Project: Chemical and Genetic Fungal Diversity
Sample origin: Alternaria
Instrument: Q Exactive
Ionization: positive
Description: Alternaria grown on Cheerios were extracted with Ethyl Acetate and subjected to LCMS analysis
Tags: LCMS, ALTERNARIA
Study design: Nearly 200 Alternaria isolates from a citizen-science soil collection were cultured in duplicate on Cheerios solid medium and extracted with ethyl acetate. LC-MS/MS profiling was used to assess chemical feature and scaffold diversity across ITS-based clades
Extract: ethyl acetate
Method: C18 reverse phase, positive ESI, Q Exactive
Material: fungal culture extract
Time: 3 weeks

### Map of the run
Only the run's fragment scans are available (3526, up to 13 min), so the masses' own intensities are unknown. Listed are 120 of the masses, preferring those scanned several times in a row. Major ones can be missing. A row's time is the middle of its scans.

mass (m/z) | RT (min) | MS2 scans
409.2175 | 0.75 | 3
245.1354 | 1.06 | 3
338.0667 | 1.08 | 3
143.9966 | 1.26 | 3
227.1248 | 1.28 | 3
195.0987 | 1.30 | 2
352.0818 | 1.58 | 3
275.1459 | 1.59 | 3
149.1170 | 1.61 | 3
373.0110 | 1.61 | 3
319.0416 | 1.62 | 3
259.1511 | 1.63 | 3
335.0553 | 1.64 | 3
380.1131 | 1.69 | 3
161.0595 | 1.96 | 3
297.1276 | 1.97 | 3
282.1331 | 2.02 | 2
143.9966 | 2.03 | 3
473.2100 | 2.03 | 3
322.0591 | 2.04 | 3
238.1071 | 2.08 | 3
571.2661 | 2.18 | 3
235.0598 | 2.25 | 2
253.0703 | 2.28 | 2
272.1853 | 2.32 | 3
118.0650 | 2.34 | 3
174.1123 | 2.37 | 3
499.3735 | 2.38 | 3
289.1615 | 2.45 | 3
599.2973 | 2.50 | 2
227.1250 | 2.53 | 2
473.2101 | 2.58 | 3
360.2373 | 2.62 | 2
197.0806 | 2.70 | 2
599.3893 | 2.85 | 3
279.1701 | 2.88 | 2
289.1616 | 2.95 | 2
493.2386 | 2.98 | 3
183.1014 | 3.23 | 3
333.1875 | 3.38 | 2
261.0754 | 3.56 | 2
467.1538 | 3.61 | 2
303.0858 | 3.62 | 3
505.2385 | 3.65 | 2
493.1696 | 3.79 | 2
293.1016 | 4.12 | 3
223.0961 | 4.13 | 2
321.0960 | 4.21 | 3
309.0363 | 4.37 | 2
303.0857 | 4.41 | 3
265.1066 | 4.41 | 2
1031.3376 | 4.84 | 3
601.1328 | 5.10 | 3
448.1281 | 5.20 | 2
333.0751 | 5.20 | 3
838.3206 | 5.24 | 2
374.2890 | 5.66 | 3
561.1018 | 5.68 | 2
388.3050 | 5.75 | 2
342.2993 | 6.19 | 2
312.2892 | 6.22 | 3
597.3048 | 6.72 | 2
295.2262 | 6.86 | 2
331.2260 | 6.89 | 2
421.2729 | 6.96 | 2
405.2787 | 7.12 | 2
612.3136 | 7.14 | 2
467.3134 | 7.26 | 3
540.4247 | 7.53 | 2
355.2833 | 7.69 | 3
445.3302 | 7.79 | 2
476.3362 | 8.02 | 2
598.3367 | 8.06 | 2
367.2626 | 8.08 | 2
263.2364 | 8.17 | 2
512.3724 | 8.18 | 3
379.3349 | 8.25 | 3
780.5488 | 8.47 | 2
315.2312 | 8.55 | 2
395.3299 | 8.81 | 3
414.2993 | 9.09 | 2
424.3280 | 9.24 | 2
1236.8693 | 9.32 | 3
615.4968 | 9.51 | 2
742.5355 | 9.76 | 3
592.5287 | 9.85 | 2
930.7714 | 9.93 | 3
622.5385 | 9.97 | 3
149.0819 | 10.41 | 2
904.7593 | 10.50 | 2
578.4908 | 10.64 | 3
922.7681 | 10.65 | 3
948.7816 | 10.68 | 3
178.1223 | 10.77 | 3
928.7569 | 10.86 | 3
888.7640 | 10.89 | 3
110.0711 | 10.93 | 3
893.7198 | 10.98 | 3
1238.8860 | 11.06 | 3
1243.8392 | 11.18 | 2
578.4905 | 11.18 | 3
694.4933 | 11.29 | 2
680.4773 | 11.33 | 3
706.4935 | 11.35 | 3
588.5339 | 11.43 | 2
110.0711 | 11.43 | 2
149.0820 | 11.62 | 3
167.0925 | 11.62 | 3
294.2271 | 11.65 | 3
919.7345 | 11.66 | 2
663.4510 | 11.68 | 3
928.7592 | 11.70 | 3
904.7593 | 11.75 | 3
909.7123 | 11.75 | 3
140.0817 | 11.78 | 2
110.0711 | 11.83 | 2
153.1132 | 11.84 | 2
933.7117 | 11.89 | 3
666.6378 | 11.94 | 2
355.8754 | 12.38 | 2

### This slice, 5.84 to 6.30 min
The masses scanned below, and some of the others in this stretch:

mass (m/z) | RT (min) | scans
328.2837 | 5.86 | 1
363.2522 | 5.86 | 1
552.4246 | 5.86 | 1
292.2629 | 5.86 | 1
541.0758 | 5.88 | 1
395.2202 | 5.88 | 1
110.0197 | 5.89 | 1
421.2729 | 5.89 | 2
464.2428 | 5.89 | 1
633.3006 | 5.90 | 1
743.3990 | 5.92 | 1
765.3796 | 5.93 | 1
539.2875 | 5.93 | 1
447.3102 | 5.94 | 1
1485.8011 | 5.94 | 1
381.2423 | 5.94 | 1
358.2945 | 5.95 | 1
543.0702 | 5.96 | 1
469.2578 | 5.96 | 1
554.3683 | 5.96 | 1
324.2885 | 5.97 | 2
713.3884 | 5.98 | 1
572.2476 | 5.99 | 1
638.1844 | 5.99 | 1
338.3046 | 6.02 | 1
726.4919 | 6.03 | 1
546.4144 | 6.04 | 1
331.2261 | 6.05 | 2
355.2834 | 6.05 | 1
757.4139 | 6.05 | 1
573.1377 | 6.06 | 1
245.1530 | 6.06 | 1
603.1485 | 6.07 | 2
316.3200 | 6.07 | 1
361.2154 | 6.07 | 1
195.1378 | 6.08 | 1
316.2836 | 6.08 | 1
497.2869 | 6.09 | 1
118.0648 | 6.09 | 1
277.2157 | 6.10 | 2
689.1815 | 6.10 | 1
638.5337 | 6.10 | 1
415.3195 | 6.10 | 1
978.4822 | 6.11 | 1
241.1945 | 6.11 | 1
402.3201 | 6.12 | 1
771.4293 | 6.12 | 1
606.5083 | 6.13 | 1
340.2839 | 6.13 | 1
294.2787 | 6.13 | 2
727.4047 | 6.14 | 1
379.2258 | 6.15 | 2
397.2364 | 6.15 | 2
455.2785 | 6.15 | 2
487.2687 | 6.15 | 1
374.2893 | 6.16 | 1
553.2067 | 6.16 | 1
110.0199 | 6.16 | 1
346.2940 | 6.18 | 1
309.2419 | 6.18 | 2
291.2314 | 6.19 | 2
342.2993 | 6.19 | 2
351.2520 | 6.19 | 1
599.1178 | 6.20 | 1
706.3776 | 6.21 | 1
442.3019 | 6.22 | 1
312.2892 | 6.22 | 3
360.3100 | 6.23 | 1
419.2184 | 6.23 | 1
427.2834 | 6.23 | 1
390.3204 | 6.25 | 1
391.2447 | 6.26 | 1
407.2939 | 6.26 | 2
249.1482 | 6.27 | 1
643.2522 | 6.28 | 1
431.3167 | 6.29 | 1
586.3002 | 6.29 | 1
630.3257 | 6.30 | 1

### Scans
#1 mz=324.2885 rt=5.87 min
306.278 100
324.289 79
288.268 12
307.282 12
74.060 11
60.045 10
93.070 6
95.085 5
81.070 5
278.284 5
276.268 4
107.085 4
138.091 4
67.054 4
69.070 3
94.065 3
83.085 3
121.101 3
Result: Composition C20H38NO2+; not identified further. Confidence 1.00.
Annotated peaks:
- 60.045: C2H6NO+
- 74.060: C3H8NO+
- 81.070: C6H9+
- 93.070: C7H9+
- 95.085: C7H11+
- 107.085: C8H11+
- 276.268: C19H34N+ loss of CH4O2
- 278.284: C19H36N+ loss of CH2O2
- 288.268: C20H34N+ loss of 2 H2O
- 306.278: C20H36NO+ loss of H2O
- 324.289: C20H38NO2+ (precursor)

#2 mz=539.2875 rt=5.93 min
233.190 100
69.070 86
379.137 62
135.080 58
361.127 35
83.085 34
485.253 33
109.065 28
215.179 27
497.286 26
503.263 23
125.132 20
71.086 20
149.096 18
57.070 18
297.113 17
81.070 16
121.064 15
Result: Fragments with one fitting formula: 149.096 C10H13O+, 135.080 C9H11O+, 125.132 C9H17+, 121.064 C8H9O+, 109.065 C7H9O+, 83.085 C6H11+, 81.070 C6H9+, 71.086 C5H11+, 69.070 C5H9+, 57.070 C4H9+.

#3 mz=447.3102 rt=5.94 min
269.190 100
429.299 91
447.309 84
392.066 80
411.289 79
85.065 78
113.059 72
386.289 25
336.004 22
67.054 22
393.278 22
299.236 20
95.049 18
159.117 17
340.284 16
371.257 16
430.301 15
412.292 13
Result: Composition C27H43O5+; not identified further. Confidence 1.00. Class: Steroids and steroid derivatives.
Annotated peaks:
- 67.054: C5H7+
- 85.065: C5H9O+
- 95.049: C6H7O+
- 113.059: C6H9O2+
- 159.117: C12H15+
- 269.190: C19H25O+
- 299.236: C21H31O+
- 371.257: C24H35O3+ loss of C3H8O2
- 393.278: C27H37O2+ loss of 3 H2O
- 411.289: C27H39O3+ loss of 2 H2O
- 429.299: C27H41O4+ loss of H2O
- 447.309: C27H43O5+ (precursor)

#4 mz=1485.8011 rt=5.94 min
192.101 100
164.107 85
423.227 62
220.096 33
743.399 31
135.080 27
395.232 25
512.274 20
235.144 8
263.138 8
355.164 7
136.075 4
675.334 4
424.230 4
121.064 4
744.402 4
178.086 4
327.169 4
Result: Fragments with one fitting formula: 164.107 C10H14NO+, 135.080 C9H11O+.

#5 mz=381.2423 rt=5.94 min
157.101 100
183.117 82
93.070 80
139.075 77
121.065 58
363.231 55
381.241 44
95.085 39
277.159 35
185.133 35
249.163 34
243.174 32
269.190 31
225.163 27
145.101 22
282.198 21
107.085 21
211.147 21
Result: Composition C25H33O3+; not identified further. Confidence 0.99.
Annotated peaks:
- 93.070: C7H9+
- 95.085: C7H11+
- 107.085: C8H11+
- 121.065: C8H9O+
- 139.075: C8H11O2+
- 145.101: C11H13+
- 157.101: C12H13+
- 183.117: C14H15+
- 185.133: C14H17+
- 211.147: C16H19+
- 225.163: C17H21+
- 243.174: C17H23O+
- 249.163: C19H21+
- 269.190: C19H25O+
- 277.159: C20H21O+
- 282.198: C20H26O+•
- 363.231: C25H31O2+ loss of H2O
- 381.241: C25H33O3+ (precursor)

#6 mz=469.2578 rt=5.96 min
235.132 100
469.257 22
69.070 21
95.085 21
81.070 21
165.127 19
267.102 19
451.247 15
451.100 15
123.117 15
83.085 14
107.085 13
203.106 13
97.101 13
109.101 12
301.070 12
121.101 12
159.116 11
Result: Best ion formula, uncertain: C28H37O6+. Confidence 0.78.
Annotated peaks:
- 69.070: C5H9+
- 81.070: C6H9+
- 83.085: C6H11+
- 95.085: C7H11+
- 97.101: C7H13+
- 107.085: C8H11+
- 109.101: C8H13+
- 121.101: C9H13+
- 123.117: C9H15+
- 159.116: C12H15+
- 165.127: C11H17O+
- 203.106: C13H15O2+
- 235.132: C14H19O3+
- 267.102: C17H15O3+
- 301.070: C16H13O6+
- 451.247: C28H35O5+ loss of H2O
- 469.257: C28H37O6+ (precursor)

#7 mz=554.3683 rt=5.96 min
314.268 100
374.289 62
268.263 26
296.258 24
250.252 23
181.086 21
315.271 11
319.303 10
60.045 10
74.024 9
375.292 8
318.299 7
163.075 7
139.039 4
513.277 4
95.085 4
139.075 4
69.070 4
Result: Best ion formula, uncertain: C30H52NO8+. This spectrum alone may not be enough to confirm it. Confidence 0.54.
Annotated peaks:
- 60.045: C2H6NO+
- 74.024: C2H4NO2+
- 139.039: C7H7O3+
- 163.075: C10H11O2+
- 181.086: C10H13O3+
- 250.252: C17H32N+
- 268.263: C17H34NO+
- 296.258: C18H34NO2+
- 314.268: C18H36NO3+
- 318.299: C18H40NO3+
- 374.289: C20H40NO5+

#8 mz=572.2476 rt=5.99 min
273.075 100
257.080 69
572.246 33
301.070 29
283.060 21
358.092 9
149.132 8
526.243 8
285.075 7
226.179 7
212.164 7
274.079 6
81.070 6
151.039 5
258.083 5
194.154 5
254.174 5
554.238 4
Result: Composition C30H38NO10+; not identified further. Confidence 0.97.
Annotated peaks:
- 81.070: C6H9+
- 149.132: C11H17+
- 151.039: C8H7O3+
- 194.154: C12H20NO+
- 212.164: C12H22NO2+
- 226.179: C13H24NO2+
- 254.174: C14H24NO3+
- 257.080: C15H13O4+
- 273.075: C15H13O5+
- 283.060: C16H11O5+
- 285.075: C16H13O5+
- 301.070: C16H13O6+
- 358.092: C18H16NO7+
- 526.243: C29H36NO8+ loss of CH2O2
- 554.238: C30H36NO9+ loss of H2O
- 572.246: C30H38NO10+ (precursor)

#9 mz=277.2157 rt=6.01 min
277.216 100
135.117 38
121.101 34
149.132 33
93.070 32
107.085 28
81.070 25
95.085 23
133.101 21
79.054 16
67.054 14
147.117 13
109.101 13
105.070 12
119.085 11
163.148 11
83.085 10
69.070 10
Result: Composition C18H29O2+; not identified further. Confidence 1.00.
Annotated peaks:
- 67.054: C5H7+
- 69.070: C5H9+
- 79.054: C6H7+
- 81.070: C6H9+
- 83.085: C6H11+
- 93.070: C7H9+
- 95.085: C7H11+
- 105.070: C8H9+
- 107.085: C8H11+
- 109.101: C8H13+
- 119.085: C9H11+
- 121.101: C9H13+
- 133.101: C10H13+
- 135.117: C10H15+
- 147.117: C11H15+
- 149.132: C11H17+
- 163.148: C12H19+
- 277.216: C18H29O2+ (precursor)

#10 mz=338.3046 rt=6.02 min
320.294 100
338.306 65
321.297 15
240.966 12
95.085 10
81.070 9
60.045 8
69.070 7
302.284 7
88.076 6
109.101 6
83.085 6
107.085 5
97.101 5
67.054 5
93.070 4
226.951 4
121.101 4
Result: Composition C21H40NO2+; not identified further. Confidence 1.00.
Annotated peaks:
- 60.045: C2H6NO+
- 67.054: C5H7+
- 69.070: C5H9+
- 81.070: C6H9+
- 83.085: C6H11+
- 88.076: C4H10NO+
- 93.070: C7H9+
- 95.085: C7H11+
- 97.101: C7H13+
- 107.085: C8H11+
- 109.101: C8H13+
- 302.284: C21H36N+ loss of 2 H2O
- 320.294: C21H38NO+ loss of H2O
- 338.306: C21H40NO2+ (precursor)

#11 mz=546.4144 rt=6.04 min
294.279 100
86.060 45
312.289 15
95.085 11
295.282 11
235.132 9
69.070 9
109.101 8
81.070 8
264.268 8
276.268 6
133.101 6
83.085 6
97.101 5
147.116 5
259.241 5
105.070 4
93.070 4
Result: Best ion formula, uncertain: C33H56NO5+. Confidence 0.79.
Annotated peaks:
- 69.070: C5H9+
- 81.070: C6H9+
- 83.085: C6H11+
- 86.060: C4H8NO+
- 93.070: C7H9+
- 95.085: C7H11+
- 97.101: C7H13+
- 105.070: C8H9+
- 109.101: C8H13+
- 133.101: C10H13+
- 147.116: C11H15+
- 235.132: C14H19O3+
- 259.241: C19H31+
- 264.268: C18H34N+
- 276.268: C19H34N+
- 294.279: C19H36NO+
- 312.289: C19H38NO2+

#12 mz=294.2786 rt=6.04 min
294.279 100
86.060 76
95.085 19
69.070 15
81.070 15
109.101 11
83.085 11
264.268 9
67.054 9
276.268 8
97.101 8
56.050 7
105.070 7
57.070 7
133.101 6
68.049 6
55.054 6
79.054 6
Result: Composition C19H36NO+; not identified further. Confidence 0.99.
Annotated peaks:
- 55.054: C4H7+
- 56.050: C3H6N+
- 57.070: C4H9+
- 67.054: C5H7+
- 68.049: C4H6N+
- 69.070: C5H9+
- 79.054: C6H7+
- 81.070: C6H9+
- 83.085: C6H11+
- 86.060: C4H8NO+
- 95.085: C7H11+
- 97.101: C7H13+
- 105.070: C8H9+
- 109.101: C8H13+
- 133.101: C10H13+
- 264.268: C18H34N+ loss of CH2O
- 276.268: C19H34N+ loss of H2O
- 294.279: C19H36NO+ (precursor)

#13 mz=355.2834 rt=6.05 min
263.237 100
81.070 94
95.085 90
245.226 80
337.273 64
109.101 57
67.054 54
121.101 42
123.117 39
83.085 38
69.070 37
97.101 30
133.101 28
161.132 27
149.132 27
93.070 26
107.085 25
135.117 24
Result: Composition C21H39O4+; not identified further. Confidence 1.00.
Annotated peaks:
- 67.054: C5H7+
- 69.070: C5H9+
- 81.070: C6H9+
- 83.085: C6H11+
- 93.070: C7H9+
- 95.085: C7H11+
- 97.101: C7H13+
- 107.085: C8H11+
- 109.101: C8H13+
- 121.101: C9H13+
- 123.117: C9H15+
- 133.101: C10H13+
- 135.117: C10H15+
- 149.132: C11H17+
- 161.132: C12H17+
- 245.226: C18H29+
- 263.237: C18H31O+ loss of C3H8O3
- 337.273: C21H37O3+ loss of H2O

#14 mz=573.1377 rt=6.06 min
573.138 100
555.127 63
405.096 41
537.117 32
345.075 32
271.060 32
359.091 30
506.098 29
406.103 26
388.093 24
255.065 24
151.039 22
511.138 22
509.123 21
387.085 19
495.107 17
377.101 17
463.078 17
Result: Likely formula C31H24O11 ([M+H]+, ion C31H25O11+). Confidence 0.95.
Annotated peaks:
- 151.039: C8H7O3+
- 255.065: C15H11O4+
- 271.060: C15H11O5+
- 345.075: C21H13O5+
- 359.091: C22H15O5+
- 377.101: C22H17O6+
- 387.085: C23H15O6+
- 388.093: C23H16O6+•
- 405.096: C23H17O7+
- 406.103: C23H18O7+•
- 495.107: C29H19O8+ loss of C2H6O3
- 506.098: C30H18O8+•
- 509.123: C30H21O8+ loss of CH2O2 + H2O
- 511.138: C30H23O8+ loss of CH2O3
- 537.117: C31H21O9+ loss of 2 H2O
- 555.127: C31H23O10+ loss of H2O
- 573.138: C31H25O11+ (precursor)
Candidates for C31H24O11 [M+H]+, with the chance of each:
- Verrulactone D, COc1cc(O)c(C(=O)O)c(-c2cc3c(=O)c4c(C)c(-c5cc(OC)cc(O)c5C(=O)O)cc(O)c4oc3cc2C)c1 (0.18)
- COc1cc(O)c(Oc2cc(C)cc(O)c2C(=O)O)c(C2=C(c3c(O)cc(C)cc3O)c3c(O)cc(O)cc3C2=O)c1 (in silico) (0.09)
- none of these (0.73)

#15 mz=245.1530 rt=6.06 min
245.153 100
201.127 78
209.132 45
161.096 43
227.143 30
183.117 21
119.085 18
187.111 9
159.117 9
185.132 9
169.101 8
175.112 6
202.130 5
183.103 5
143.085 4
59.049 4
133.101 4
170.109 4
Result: Composition C16H21O2+; not identified further. Confidence 0.99.
Annotated peaks:
- 59.049: C3H7O+
- 119.085: C9H11+
- 133.101: C10H13+
- 143.085: C11H11+
- 159.117: C12H15+ loss of C4H6O2
- 161.096: C11H13O+ loss of C5H8O
- 169.101: C13H13+ loss of C3H8O2
- 175.112: C12H15O+ loss of C4H6O
- 183.117: C14H15+ loss of C2H6O2
- 185.132: C14H17+ loss of C2H4O2
- 187.111: C13H15O+ loss of C3H6O
- 201.127: C14H17O+ loss of C2H4O
- 209.132: C16H17+ loss of 2 H2O
- 227.143: C16H19O+ loss of H2O
- 245.153: C16H21O2+ (precursor)

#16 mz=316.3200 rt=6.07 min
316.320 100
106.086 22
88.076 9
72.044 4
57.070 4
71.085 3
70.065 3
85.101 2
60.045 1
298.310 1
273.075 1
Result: Composition C19H42NO2+; not identified further. Confidence 1.00.
Annotated peaks:
- 57.070: C4H9+
- 71.085: C5H11+
- 85.101: C6H13+
- 316.320: C19H42NO2+ (precursor)

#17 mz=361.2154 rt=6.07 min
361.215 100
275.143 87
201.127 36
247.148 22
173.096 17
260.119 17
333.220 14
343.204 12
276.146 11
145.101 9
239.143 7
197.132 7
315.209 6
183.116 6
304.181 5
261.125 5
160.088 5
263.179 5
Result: Composition C25H29O2+; not identified further. Confidence 0.96.
Annotated peaks:
- 145.101: C11H13+
- 173.096: C12H13O+
- 183.116: C14H15+
- 197.132: C15H17+
- 201.127: C14H17O+
- 239.143: C17H19O+
- 247.148: C19H19+
- 260.119: C19H16O+•
- 263.179: C20H23+ loss of C5H6O2
- 275.143: C20H19O+ loss of C5H10O
- 315.209: C24H27+ loss of CH2O2
- 333.220: C24H29O+ loss of CO
- 343.204: C25H27O+ loss of H2O
- 361.215: C25H29O2+ (precursor)

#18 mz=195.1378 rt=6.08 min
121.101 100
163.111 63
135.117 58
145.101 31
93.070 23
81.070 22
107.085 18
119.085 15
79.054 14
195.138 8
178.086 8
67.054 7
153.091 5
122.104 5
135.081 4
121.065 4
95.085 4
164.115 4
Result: Composition C12H19O2+; not identified further. Confidence 1.00.
Annotated peaks:
- 67.054: C5H7+
- 79.054: C6H7+
- 81.070: C6H9+
- 93.070: C7H9+
- 107.085: C8H11+ loss of C4H8O2
- 119.085: C9H11+ loss of C3H8O2
- 121.101: C9H13+ loss of C3H6O2
- 135.081: C9H11O+ loss of C3H8O
- 135.117: C10H15+ loss of C2H4O2
- 145.101: C11H13+
- 153.091: C9H13O2+ loss of C3H6
- 163.111: C11H15O+ loss of CH4O
- 195.138: C12H19O2+ (precursor)

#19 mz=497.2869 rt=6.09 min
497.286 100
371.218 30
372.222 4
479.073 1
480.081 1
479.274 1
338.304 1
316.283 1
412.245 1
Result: Likely formula C28H42O6 ([M+Na]+, ion C28H42NaO6+). Confidence 0.96.
Annotated peaks:
- 371.218: C21H32NaO4+
- 497.286: C28H42NaO6+ (precursor)

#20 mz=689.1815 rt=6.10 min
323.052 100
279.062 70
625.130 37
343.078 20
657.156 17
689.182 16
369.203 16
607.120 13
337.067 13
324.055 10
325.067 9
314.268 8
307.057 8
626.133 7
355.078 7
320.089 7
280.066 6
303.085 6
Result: Best ion formula, uncertain: C34H34NaO14+. Confidence 0.83.
Annotated peaks:
- 279.062: C15H12NaO4+
- 303.085: C16H15O6+
- 307.057: C16H12NaO5+
- 323.052: C16H12NaO6+
- 325.067: C16H14NaO6+
- 337.067: C17H14NaO6+
- 343.078: C16H16NaO7+
- 355.078: C17H16NaO7+
- 657.156: C33H30NaO13+ loss of CH4O
- 689.182: C34H34NaO14+ (precursor)

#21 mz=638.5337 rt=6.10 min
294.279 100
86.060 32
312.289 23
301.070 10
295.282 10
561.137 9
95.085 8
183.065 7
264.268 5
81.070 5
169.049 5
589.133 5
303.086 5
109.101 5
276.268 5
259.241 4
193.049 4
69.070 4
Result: Best ion formula, uncertain: C38H72NO6+. Confidence 0.76.
Annotated peaks:
- 69.070: C5H9+
- 81.070: C6H9+
- 86.060: C4H8NO+
- 95.085: C7H11+
- 109.101: C8H13+
- 169.049: C8H9O4+
- 183.065: C9H11O4+
- 193.049: C10H9O4+
- 259.241: C19H31+
- 264.268: C18H34N+
- 276.268: C19H34N+
- 294.279: C19H36NO+
- 312.289: C19H38NO2+

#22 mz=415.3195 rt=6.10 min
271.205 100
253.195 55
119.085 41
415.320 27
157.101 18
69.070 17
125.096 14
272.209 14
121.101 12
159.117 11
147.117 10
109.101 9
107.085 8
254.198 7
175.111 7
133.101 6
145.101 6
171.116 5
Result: Level 3: C27H42O3 | [M+H]+ | diosgenin or isomer | CC1CCC2(OC1)OC1CC3C4CC=C5CC(O)CCC5(C)C4CCC3(C)C1C2C. Belongs to Lipids and lipid-like molecules / Prenol lipids.
Annotated peaks:
- 107.085: C8H11+
- 109.101: C8H13+
- 119.085: C9H11+
- 121.101: C9H13+
- 133.101: C10H13+
- 145.101: C11H13+
- 147.117: C11H15+
- 157.101: C12H13+
- 159.117: C12H15+
- 171.116: C13H15+
- 175.111: C12H15O+
- 253.195: C19H25+
- 271.205: C19H27O+
- 415.320: C27H43O3+ (precursor)

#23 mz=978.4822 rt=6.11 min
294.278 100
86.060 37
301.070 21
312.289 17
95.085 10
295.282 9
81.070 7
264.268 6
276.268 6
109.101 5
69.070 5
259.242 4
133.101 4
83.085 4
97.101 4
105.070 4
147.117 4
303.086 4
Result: Fragments with one fitting formula: 109.101 C8H13+, 95.085 C7H11+, 86.060 C4H8NO+, 81.070 C6H9+.

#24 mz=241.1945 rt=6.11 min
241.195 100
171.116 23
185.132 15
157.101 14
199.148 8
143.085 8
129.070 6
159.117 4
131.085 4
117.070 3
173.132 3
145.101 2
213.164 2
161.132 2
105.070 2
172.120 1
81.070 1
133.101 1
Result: Composition C18H25+; not identified further. Confidence 1.00.
Annotated peaks:
- 81.070: C6H9+
- 105.070: C8H9+
- 117.070: C9H9+
- 129.070: C10H9+
- 131.085: C10H11+
- 133.101: C10H13+
- 143.085: C11H11+ loss of C7H14
- 145.101: C11H13+ loss of C7H12
- 157.101: C12H13+ loss of C6H12
- 159.117: C12H15+ loss of C6H10
- 161.132: C12H17+ loss of C6H8
- 171.116: C13H15+ loss of C5H10
- 173.132: C13H17+ loss of C5H8
- 185.132: C14H17+ loss of C4H8
- 199.148: C15H19+ loss of C3H6
- 213.164: C16H21+ loss of C2H4
- 241.195: C18H25+ (precursor)

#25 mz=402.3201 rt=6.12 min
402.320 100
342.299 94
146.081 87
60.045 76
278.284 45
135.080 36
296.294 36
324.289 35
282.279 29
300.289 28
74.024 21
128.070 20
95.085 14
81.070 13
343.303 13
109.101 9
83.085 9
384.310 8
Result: Composition C22H44NO5+; not identified further. Confidence 0.93.
Annotated peaks:
- 60.045: C2H6NO+
- 74.024: C2H4NO2+
- 81.070: C6H9+
- 83.085: C6H11+
- 95.085: C7H11+
- 109.101: C8H13+
- 128.070: C6H10NO2+
- 135.080: C9H11O+
- 146.081: C6H12NO3+
- 278.284: C19H36N+
- 282.279: C18H36NO+
- 296.294: C19H38NO+
- 300.289: C18H38NO2+
- 324.289: C20H38NO2+ loss of C2H6O3
- 342.299: C20H40NO3+ loss of C2H4O2
- 384.310: C22H42NO4+ loss of H2O
- 402.320: C22H44NO5+ (precursor)

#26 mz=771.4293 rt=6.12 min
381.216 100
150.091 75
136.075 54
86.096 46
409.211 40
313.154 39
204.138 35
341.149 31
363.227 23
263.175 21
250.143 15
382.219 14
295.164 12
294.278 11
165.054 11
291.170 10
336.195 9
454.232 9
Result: Fragments with one fitting formula: 150.091 C9H12NO+, 136.075 C8H10NO+, 86.096 C5H12N+.

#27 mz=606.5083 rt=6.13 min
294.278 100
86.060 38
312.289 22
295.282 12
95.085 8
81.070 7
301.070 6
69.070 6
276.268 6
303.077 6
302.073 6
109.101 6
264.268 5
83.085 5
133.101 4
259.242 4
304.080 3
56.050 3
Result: Ranked ion formulas (unconfirmed): C37H68NO5+ 0.81. Under C37H68NO5+: assigned ions: 312.289 C19H38NO2+, 294.278 C19H36NO+, 276.268 C19H34N+, 264.268 C18H34N+, 133.101 C10H13+, 109.101 C8H13+, 95.085 C7H11+, 83.085 C6H11+, 81.070 C6H9+, 69.070 C5H9+.

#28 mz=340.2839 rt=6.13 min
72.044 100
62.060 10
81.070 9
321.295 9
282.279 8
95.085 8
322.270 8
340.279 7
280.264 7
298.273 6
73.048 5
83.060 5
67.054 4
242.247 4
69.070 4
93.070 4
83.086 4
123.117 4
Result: Likely formula C20H37NO3 ([M+H]+, ion C20H38NO3+). Confidence 0.90.
Annotated peaks:
- 62.060: C2H8NO+
- 67.054: C5H7+
- 72.044: C3H6NO+
- 81.070: C6H9+
- 95.085: C7H11+
- 242.247: C15H32NO+ loss of C5H6O2
- 280.264: C18H34NO+ loss of C2H4O2
- 282.279: C18H36NO+ loss of C2H2O2
- 298.273: C18H36NO2+ loss of C2H2O

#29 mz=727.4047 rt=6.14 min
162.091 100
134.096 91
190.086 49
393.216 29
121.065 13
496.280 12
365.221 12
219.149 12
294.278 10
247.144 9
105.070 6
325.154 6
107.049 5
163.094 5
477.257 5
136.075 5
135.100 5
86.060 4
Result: Fragments with one fitting formula: 134.096 C9H12N+, 121.065 C8H9O+, 107.049 C7H7O+, 105.070 C8H9+.

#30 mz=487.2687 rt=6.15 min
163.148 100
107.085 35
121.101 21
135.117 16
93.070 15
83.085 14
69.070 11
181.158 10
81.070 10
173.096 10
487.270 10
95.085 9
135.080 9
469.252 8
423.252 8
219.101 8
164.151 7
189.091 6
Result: Likely formula C28H38O7 ([M+H]+, ion C28H39O7+). Confidence 0.78.
Annotated peaks:
- 69.070: C5H9+
- 81.070: C6H9+
- 83.085: C6H11+
- 93.070: C7H9+
- 95.085: C7H11+
- 107.085: C8H11+
- 121.101: C9H13+
- 135.080: C9H11O+
- 135.117: C10H15+
- 163.148: C12H19+
- 173.096: C12H13O+
- 181.158: C12H21O+
- 189.091: C12H13O2+
- 219.101: C13H15O3+
- 423.252: C27H35O4+ loss of CH2O2 + H2O
- 487.270: C28H39O7+ (precursor)

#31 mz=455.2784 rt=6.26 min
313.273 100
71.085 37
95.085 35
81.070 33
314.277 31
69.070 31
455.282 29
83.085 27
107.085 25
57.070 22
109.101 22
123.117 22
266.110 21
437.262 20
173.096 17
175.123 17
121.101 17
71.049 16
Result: Best ion formula, uncertain: C28H39O5+. Confidence 0.78.
Annotated peaks:
- 57.070: C4H9+
- 69.070: C5H9+
- 71.049: C4H7O+
- 71.085: C5H11+
- 81.070: C6H9+
- 83.085: C6H11+
- 95.085: C7H11+
- 107.085: C8H11+
- 109.101: C8H13+
- 121.101: C9H13+
- 123.117: C9H15+
- 173.096: C12H13O+
- 455.282: C28H39O5+ (precursor)

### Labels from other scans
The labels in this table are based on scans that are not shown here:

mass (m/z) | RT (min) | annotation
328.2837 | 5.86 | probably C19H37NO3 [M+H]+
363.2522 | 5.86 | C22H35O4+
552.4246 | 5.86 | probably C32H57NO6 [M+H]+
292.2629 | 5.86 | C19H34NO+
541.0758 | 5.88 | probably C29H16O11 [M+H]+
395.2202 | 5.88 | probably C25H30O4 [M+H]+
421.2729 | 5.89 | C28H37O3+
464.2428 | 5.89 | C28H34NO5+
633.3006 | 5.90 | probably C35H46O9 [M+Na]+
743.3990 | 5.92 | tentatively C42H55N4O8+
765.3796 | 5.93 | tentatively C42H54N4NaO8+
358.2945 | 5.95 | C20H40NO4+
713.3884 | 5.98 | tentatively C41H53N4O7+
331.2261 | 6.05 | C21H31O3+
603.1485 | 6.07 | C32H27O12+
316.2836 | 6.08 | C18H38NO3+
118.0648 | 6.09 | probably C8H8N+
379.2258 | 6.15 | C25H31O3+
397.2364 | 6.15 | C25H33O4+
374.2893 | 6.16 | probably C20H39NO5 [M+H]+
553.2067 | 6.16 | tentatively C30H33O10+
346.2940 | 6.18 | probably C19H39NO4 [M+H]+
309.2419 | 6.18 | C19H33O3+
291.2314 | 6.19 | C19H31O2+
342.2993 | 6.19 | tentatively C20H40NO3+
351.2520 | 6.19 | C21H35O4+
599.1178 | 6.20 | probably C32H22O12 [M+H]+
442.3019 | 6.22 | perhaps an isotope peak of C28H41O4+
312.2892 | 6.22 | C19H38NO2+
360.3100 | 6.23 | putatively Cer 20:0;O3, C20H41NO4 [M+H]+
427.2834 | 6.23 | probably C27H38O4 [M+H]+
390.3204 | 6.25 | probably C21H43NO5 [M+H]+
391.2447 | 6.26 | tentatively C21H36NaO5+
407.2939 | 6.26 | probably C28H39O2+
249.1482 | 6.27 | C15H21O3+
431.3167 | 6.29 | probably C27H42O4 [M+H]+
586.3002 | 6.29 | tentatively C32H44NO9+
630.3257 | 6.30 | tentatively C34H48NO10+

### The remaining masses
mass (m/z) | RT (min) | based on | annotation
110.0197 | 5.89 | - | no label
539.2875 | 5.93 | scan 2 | no label
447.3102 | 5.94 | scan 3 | C27H43O5+
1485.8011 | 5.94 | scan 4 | no label
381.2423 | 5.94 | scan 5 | C25H33O3+
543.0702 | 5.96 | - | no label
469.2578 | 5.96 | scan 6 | tentatively C28H37O6+
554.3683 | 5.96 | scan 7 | tentatively C30H52NO8+
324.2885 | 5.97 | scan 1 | C20H38NO2+
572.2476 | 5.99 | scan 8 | C30H38NO10+
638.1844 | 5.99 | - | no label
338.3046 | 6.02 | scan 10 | C21H40NO2+
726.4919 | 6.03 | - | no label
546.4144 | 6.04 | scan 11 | tentatively C33H56NO5+
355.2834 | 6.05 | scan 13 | C21H39O4+
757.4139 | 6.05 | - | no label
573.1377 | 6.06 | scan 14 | probably C31H24O11 [M+H]+
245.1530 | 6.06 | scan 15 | C16H21O2+
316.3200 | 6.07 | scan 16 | C19H42NO2+
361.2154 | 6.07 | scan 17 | C25H29O2+
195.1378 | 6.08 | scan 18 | C12H19O2+
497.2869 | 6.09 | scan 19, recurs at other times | probably C28H42O6 [M+Na]+ (perhaps background, or a peak's tail)
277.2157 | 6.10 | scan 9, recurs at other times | C18H29O2+ (perhaps background, or a peak's tail)
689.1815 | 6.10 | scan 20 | tentatively C34H34NaO14+
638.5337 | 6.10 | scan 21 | tentatively C38H72NO6+
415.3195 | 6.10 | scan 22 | tentatively diosgenin or an isomer, C27H42O3 [M+H]+
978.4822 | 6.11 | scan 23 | no label
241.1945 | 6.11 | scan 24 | C18H25+
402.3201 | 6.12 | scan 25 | C22H44NO5+
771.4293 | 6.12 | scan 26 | no label
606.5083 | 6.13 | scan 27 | no label
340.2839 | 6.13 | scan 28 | probably C20H37NO3 [M+H]+
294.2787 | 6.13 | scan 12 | C19H36NO+
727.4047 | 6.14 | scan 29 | no label
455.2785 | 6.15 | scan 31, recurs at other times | tentatively C28H39O5+ (perhaps background, or a peak's tail)
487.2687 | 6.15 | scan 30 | probably C28H38O7 [M+H]+
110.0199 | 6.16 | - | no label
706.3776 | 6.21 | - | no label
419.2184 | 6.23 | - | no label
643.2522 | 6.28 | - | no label